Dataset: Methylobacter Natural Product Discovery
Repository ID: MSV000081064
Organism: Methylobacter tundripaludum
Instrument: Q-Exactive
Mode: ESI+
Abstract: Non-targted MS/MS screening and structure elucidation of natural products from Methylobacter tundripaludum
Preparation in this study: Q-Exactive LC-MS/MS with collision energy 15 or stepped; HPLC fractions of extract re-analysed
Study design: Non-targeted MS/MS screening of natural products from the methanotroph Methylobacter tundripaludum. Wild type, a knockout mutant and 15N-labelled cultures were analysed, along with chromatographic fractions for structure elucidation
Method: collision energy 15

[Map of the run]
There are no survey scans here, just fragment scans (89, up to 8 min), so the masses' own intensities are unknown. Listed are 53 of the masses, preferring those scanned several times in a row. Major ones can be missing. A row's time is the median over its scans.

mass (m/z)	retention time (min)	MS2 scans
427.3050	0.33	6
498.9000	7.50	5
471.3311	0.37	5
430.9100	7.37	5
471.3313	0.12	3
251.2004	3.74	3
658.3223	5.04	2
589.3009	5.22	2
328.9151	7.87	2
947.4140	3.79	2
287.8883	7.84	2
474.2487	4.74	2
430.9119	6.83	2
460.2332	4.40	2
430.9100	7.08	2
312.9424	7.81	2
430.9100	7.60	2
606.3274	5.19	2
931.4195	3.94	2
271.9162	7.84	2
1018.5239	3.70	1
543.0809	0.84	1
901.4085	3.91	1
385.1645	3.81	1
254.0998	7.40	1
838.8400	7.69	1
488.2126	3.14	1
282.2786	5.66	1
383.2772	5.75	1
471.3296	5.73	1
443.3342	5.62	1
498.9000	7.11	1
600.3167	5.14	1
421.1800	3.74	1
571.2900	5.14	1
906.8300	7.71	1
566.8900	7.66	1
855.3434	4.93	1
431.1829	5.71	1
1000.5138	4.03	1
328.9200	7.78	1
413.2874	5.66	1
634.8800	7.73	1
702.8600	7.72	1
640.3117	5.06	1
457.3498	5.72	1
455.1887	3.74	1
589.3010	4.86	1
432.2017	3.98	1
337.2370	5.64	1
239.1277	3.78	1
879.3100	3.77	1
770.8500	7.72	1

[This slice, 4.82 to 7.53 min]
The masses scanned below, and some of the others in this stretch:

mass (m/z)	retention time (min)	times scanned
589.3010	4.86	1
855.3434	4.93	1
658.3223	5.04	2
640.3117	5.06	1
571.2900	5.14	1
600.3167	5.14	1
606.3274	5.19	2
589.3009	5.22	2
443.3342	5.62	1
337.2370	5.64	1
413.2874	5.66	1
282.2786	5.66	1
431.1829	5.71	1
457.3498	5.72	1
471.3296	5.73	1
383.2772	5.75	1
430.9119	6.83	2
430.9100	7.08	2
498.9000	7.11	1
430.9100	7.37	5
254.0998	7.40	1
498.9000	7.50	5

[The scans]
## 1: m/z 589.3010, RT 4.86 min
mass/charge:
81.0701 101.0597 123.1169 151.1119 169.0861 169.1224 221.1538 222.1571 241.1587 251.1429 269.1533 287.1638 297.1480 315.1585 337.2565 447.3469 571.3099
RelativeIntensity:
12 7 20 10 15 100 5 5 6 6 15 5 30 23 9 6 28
Fragments with one fitting formula: 169.1224 C10H17O2+, 151.1119 C10H15O+, 123.1169 C9H15+, 101.0597 C5H9O2+, 81.0701 C6H9+. Formula candidates: C32H45O10+, score 0.48. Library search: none.

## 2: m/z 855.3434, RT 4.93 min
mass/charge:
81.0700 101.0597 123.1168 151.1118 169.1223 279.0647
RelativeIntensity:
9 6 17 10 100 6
Fragments with one fitting formula: 151.1118 C10H15O+, 123.1168 C9H15+, 101.0597 C5H9O2+, 81.0700 C6H9+. Formula: undetermined. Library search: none.

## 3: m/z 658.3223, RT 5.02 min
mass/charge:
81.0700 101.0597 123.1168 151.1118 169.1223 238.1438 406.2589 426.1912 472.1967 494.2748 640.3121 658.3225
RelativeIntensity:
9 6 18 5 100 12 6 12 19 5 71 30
Losses from the precursor: H2O to 640.3121. Formula candidates: C35H48NO11+, score 0.84. Under C35H48NO11+: fragments: 640.3121 C35H46NO10+, 494.2748 C26H40NO8+, 472.1967 C25H30NO8+, 426.1912 C24H28NO6+, 406.2589 C23H36NO5+, 238.1438 C13H20NO3+, 169.1223 C10H17O2+, 151.1118 C10H15O+, 123.1168 C9H15+, 101.0597 C5H9O2+, 81.0700 C6H9+. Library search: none.

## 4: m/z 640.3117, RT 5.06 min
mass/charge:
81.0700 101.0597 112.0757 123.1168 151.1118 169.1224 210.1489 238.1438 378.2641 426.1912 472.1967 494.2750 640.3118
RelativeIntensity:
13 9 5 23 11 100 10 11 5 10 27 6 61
Formula candidates: C35H46NO10+, score 0.75. The first would be C35H45NO10 as [M+H]+. Under C35H46NO10+: fragments: 494.2750 C26H40NO8+, 472.1967 C25H30NO8+, 426.1912 C24H28NO6+, 378.2641 C22H36NO4+, 238.1438 C13H20NO3+, 210.1489 C12H20NO2+, 169.1224 C10H17O2+, 151.1118 C10H15O+, 123.1168 C9H15+, 112.0757 C6H10NO+, 101.0597 C5H9O2+, 81.0700 C6H9+. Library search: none.

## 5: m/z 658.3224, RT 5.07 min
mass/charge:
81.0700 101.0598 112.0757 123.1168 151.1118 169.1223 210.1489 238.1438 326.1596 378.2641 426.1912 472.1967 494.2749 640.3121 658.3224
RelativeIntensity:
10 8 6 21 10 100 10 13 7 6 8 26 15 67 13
Losses from the precursor: H2O to 640.3121. Formula candidates: C35H48NO11+, score 0.81. Under C35H48NO11+: fragment formulas: 640.3121 C35H46NO10+, 494.2749 C26H40NO8+, 472.1967 C25H30NO8+, 426.1912 C24H28NO6+, 378.2641 C22H36NO4+, 326.1596 C16H24NO6+, 238.1438 C13H20NO3+, 210.1489 C12H20NO2+, 169.1223 C10H17O2+, 151.1118 C10H15O+, 123.1168 C9H15+, 112.0757 C6H10NO+, 101.0598 C5H9O2+, 81.0700 C6H9+. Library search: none.

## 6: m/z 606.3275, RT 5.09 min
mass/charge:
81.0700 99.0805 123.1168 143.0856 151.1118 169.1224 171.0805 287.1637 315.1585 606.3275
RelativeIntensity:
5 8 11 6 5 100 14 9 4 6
Formula candidates: C32H48NO10+, score 0.65. The first would be C32H44O10 as [M+NH4]+. Under C32H48NO10+: peaks explained: 315.1585 C19H23O4+, 287.1637 C18H23O3+, 171.0805 C12H11O+, 169.1224 C10H17O2+, 151.1118 C10H15O+, 143.0856 C11H11+, 123.1168 C9H15+, 99.0805 C6H11O+, 81.0700 C6H9+. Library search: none.

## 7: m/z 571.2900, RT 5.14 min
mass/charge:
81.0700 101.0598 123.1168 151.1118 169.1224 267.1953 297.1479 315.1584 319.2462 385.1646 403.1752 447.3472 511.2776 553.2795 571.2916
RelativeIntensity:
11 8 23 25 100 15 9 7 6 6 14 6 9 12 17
Best ion formula, uncertain: C32H43O9+.
Fragment ions:
- 81.0700 C6H9+
- 101.0598 C5H9O2+
- 123.1168 C9H15+
- 151.1118 C10H15O+
- 169.1224 C10H17O2+
- 267.1953 C16H27O3+
- 297.1479 C19H21O3+
- 315.1584 C19H23O4+
- 385.1646 C22H25O6+
- 403.1752 C22H27O7+
- 553.2795 C32H41O8+
- 571.2916 C32H43O9+ precursor

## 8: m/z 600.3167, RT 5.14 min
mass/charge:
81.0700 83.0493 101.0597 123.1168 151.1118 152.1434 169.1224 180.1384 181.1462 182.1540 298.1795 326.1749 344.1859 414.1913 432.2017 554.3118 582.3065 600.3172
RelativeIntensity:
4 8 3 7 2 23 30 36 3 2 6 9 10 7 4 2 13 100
Losses from the precursor: H2O to 582.3065. Formula candidates: C33H46NO9+, score 0.74; C34H50NO4S2+, score 0.11; C28H51NNaO9S+, score 0.08. Under C33H46NO9+: assigned ions: 582.3065 C33H44NO8+, 554.3118 C32H44NO7+, 432.2017 C23H30NO7+, 414.1913 C23H28NO6+, 344.1859 C20H26NO4+, 326.1749 C20H24NO3+, 298.1795 C19H24NO2+, 182.1540 C11H20NO+, 180.1384 C11H18NO+, 169.1224 C10H17O2+, 152.1434 C10H18N+, 151.1118 C10H15O+, 123.1168 C9H15+, 101.0597 C5H9O2+, 83.0493 C5H7O+, 81.0700 C6H9+. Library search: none.

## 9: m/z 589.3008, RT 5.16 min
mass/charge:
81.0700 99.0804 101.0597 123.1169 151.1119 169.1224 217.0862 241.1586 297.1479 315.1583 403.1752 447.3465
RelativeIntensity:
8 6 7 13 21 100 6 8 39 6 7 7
Best ion formula, uncertain: C32H45O10+. This ion alone may not settle the call.
Fragment ions:
- 81.0700 C6H9+
- 99.0804 C6H11O+
- 101.0597 C5H9O2+
- 123.1169 C9H15+
- 151.1119 C10H15O+
- 169.1224 C10H17O2+
- 217.0862 C13H13O3+
- 241.1586 C17H21O+
- 297.1479 C19H21O3+
- 315.1583 C19H23O4+
- 403.1752 C22H27O7+

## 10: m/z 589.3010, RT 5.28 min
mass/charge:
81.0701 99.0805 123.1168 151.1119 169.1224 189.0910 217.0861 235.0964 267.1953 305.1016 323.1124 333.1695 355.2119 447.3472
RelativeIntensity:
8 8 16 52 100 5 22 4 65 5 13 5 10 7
Formula candidates: C32H45O10+, score 0.78. Under C32H45O10+: assigned ions: 355.2119 C19H31O6+, 333.1695 C19H25O5+, 323.1124 C16H19O7+, 305.1016 C16H17O6+, 267.1953 C16H27O3+, 235.0964 C13H15O4+, 217.0861 C13H13O3+, 189.0910 C12H13O2+, 169.1224 C10H17O2+, 151.1119 C10H15O+, 123.1168 C9H15+, 99.0805 C6H11O+, 81.0701 C6H9+. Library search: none.

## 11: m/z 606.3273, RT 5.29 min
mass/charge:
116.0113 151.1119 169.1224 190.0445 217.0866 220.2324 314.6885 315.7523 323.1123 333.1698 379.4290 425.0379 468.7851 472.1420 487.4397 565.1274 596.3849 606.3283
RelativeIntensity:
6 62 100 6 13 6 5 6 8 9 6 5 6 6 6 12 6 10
Best ion formula, uncertain: C32H48NO10+. This ion alone may not settle the call.
Fragment ions:
- 151.1119 C10H15O+
- 169.1224 C10H17O2+
- 217.0866 C13H13O3+
- 323.1123 C16H19O7+
- 333.1698 C19H25O5+
- 606.3283 C32H48NO10+ precursor

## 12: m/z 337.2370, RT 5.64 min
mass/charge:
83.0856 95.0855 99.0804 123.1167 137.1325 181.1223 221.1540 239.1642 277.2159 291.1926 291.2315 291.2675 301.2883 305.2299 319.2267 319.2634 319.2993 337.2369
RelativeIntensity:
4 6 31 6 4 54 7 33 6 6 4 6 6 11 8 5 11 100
The ion is C20H33O4+.
Fragment ions:
- 83.0856 C6H11+
- 95.0855 C7H11+
- 99.0804 C6H11O+
- 123.1167 C9H15+
- 137.1325 C10H17+
- 181.1223 C11H17O2+
- 221.1540 C14H21O2+
- 239.1642 C14H23O3+
- 277.2159 C18H29O2+
- 291.2315 C19H31O2+
- 319.2267 C20H31O3+
- 337.2369 C20H33O4+ precursor

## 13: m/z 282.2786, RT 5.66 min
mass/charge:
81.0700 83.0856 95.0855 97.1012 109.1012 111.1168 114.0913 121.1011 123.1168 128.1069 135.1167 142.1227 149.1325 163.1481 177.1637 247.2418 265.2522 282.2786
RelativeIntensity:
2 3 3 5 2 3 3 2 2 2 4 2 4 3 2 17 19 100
Tentatively the lipid FA 18:1 amide (C18H35NO, [M+H]+).
Fragment ions:
- 81.0700 C6H9+
- 83.0856 C6H11+
- 95.0855 C7H11+
- 97.1012 C7H13+
- 109.1012 C8H13+
- 111.1168 C8H15+
- 114.0913 C6H12NO+
- 121.1011 C9H13+
- 123.1168 C9H15+
- 128.1069 C7H14NO+
- 135.1167 C10H15+
- 142.1227 C8H16NO+
- 149.1325 C11H17+
- 247.2418 C18H31+
- 265.2522 C18H33O+
- 282.2786 C18H36NO+ precursor

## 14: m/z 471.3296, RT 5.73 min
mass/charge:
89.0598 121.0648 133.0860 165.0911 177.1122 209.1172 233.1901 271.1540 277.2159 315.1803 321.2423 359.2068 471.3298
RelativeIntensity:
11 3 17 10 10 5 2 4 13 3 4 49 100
[M+H]+ of C26H46O7; best candidate, uncertain: CC(C)(C)CC(C)(C)c1ccc(OCCOCCOCCOCCOCCOCCO)cc1.
Fragment ions:
- 121.0648 C8H9O+
- 165.0911 C10H13O2+
- 209.1172 C12H17O3+
- 233.1901 C16H25O+
- 271.1540 C14H23O5+
- 277.2159 C18H29O2+
- 315.1803 C16H27O6+
- 321.2423 C20H33O3+
- 359.2068 C18H31O7+
- 471.3298 C26H47O7+ precursor
Chance of each structure for C26H46O7 [M+H]+:
- 0.69 CC(C)(C)CC(C)(C)c1ccc(OCCOCCOCCOCCOCCOCCO)cc1
- 0.31 other

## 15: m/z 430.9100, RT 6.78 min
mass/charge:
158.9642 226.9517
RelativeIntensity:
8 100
Reads as salt cluster ion.

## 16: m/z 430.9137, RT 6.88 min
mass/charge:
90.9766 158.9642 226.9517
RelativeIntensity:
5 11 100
Reads as salt cluster ion.

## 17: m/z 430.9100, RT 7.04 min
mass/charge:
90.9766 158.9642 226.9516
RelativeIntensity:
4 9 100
Reads as salt cluster ion.

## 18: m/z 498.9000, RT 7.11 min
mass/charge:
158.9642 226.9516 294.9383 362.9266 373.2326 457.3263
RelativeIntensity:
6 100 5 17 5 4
Reads as salt cluster ion.

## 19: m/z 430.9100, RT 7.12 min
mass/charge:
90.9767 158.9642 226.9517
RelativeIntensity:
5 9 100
Reads as salt cluster ion.

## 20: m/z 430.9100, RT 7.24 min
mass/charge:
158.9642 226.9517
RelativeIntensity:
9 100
Reads as salt cluster ion.

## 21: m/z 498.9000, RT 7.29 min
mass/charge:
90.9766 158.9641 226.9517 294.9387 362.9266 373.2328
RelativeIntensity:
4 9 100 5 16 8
Reads as salt cluster ion.

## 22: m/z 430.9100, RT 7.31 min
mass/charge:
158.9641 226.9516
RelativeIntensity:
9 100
Reads as salt cluster ion.

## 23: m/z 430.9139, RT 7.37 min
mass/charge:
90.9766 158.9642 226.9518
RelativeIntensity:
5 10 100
Reads as salt cluster ion.

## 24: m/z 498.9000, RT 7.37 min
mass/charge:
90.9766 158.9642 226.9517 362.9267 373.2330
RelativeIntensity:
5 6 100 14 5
Reads as salt cluster ion.

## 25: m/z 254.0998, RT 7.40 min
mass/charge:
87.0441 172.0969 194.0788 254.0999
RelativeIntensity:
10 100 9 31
[M+Na]+ of C10H17NO5; best candidate, uncertain: 2-[acetyl(2-acetyloxyethyl)amino]ethyl acetate, CC(=O)OCCN(CCOC(C)=O)C(C)=O. Class: Carboxylic acids and derivatives.
Fragment ions:
- 87.0441 C4H7O2+
- 172.0969 C8H14NO3+
- 194.0788 C8H13NNaO3+
- 254.0999 C10H17NNaO5+ precursor
Chance of each structure for C10H17NO5 [M+Na]+:
- 0.64 2-[acetyl(2-acetyloxyethyl)amino]ethyl acetate, CC(=O)OCCN(CCOC(C)=O)C(C)=O
- 0.36 other

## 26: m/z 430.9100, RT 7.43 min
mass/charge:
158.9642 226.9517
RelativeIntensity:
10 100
Reads as salt cluster ion.

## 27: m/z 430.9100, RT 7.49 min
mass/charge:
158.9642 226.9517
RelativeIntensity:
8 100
Reads as salt cluster ion.

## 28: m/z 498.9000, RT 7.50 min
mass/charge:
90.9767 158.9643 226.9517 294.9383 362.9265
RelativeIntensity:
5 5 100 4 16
Reads as salt cluster ion.

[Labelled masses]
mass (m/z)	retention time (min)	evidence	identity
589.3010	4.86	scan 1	unlabelled
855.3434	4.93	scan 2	unlabelled
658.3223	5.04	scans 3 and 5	unlabelled
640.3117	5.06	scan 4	unlabelled
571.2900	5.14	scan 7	tentatively C32H43O9+
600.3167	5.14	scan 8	unlabelled
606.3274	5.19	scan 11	tentatively C32H48NO10+
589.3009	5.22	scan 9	tentatively C32H45O10+
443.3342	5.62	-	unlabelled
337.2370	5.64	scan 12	C20H33O4+
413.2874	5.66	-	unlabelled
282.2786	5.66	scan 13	tentatively FA 18:1 amide, C18H35NO [M+H]+, usually a lab contaminant
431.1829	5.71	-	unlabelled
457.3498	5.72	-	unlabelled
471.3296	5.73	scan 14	tentatively CC(C)(C)CC(C)(C)c1ccc(OCCOCCOCCOCCOCCOCCO)cc1, C26H46O7 [M+H]+, usually a lab contaminant
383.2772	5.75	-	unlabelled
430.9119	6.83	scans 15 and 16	probably a salt cluster ion
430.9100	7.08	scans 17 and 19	probably a salt cluster ion
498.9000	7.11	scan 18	probably a salt cluster ion
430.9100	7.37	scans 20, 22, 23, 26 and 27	probably a salt cluster ion
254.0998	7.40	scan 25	tentatively 2-[acetyl(2-acetyloxyethyl)amino]ethyl acetate, C10H17NO5 [M+Na]+, usually a lab contaminant
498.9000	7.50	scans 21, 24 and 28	probably a salt cluster ion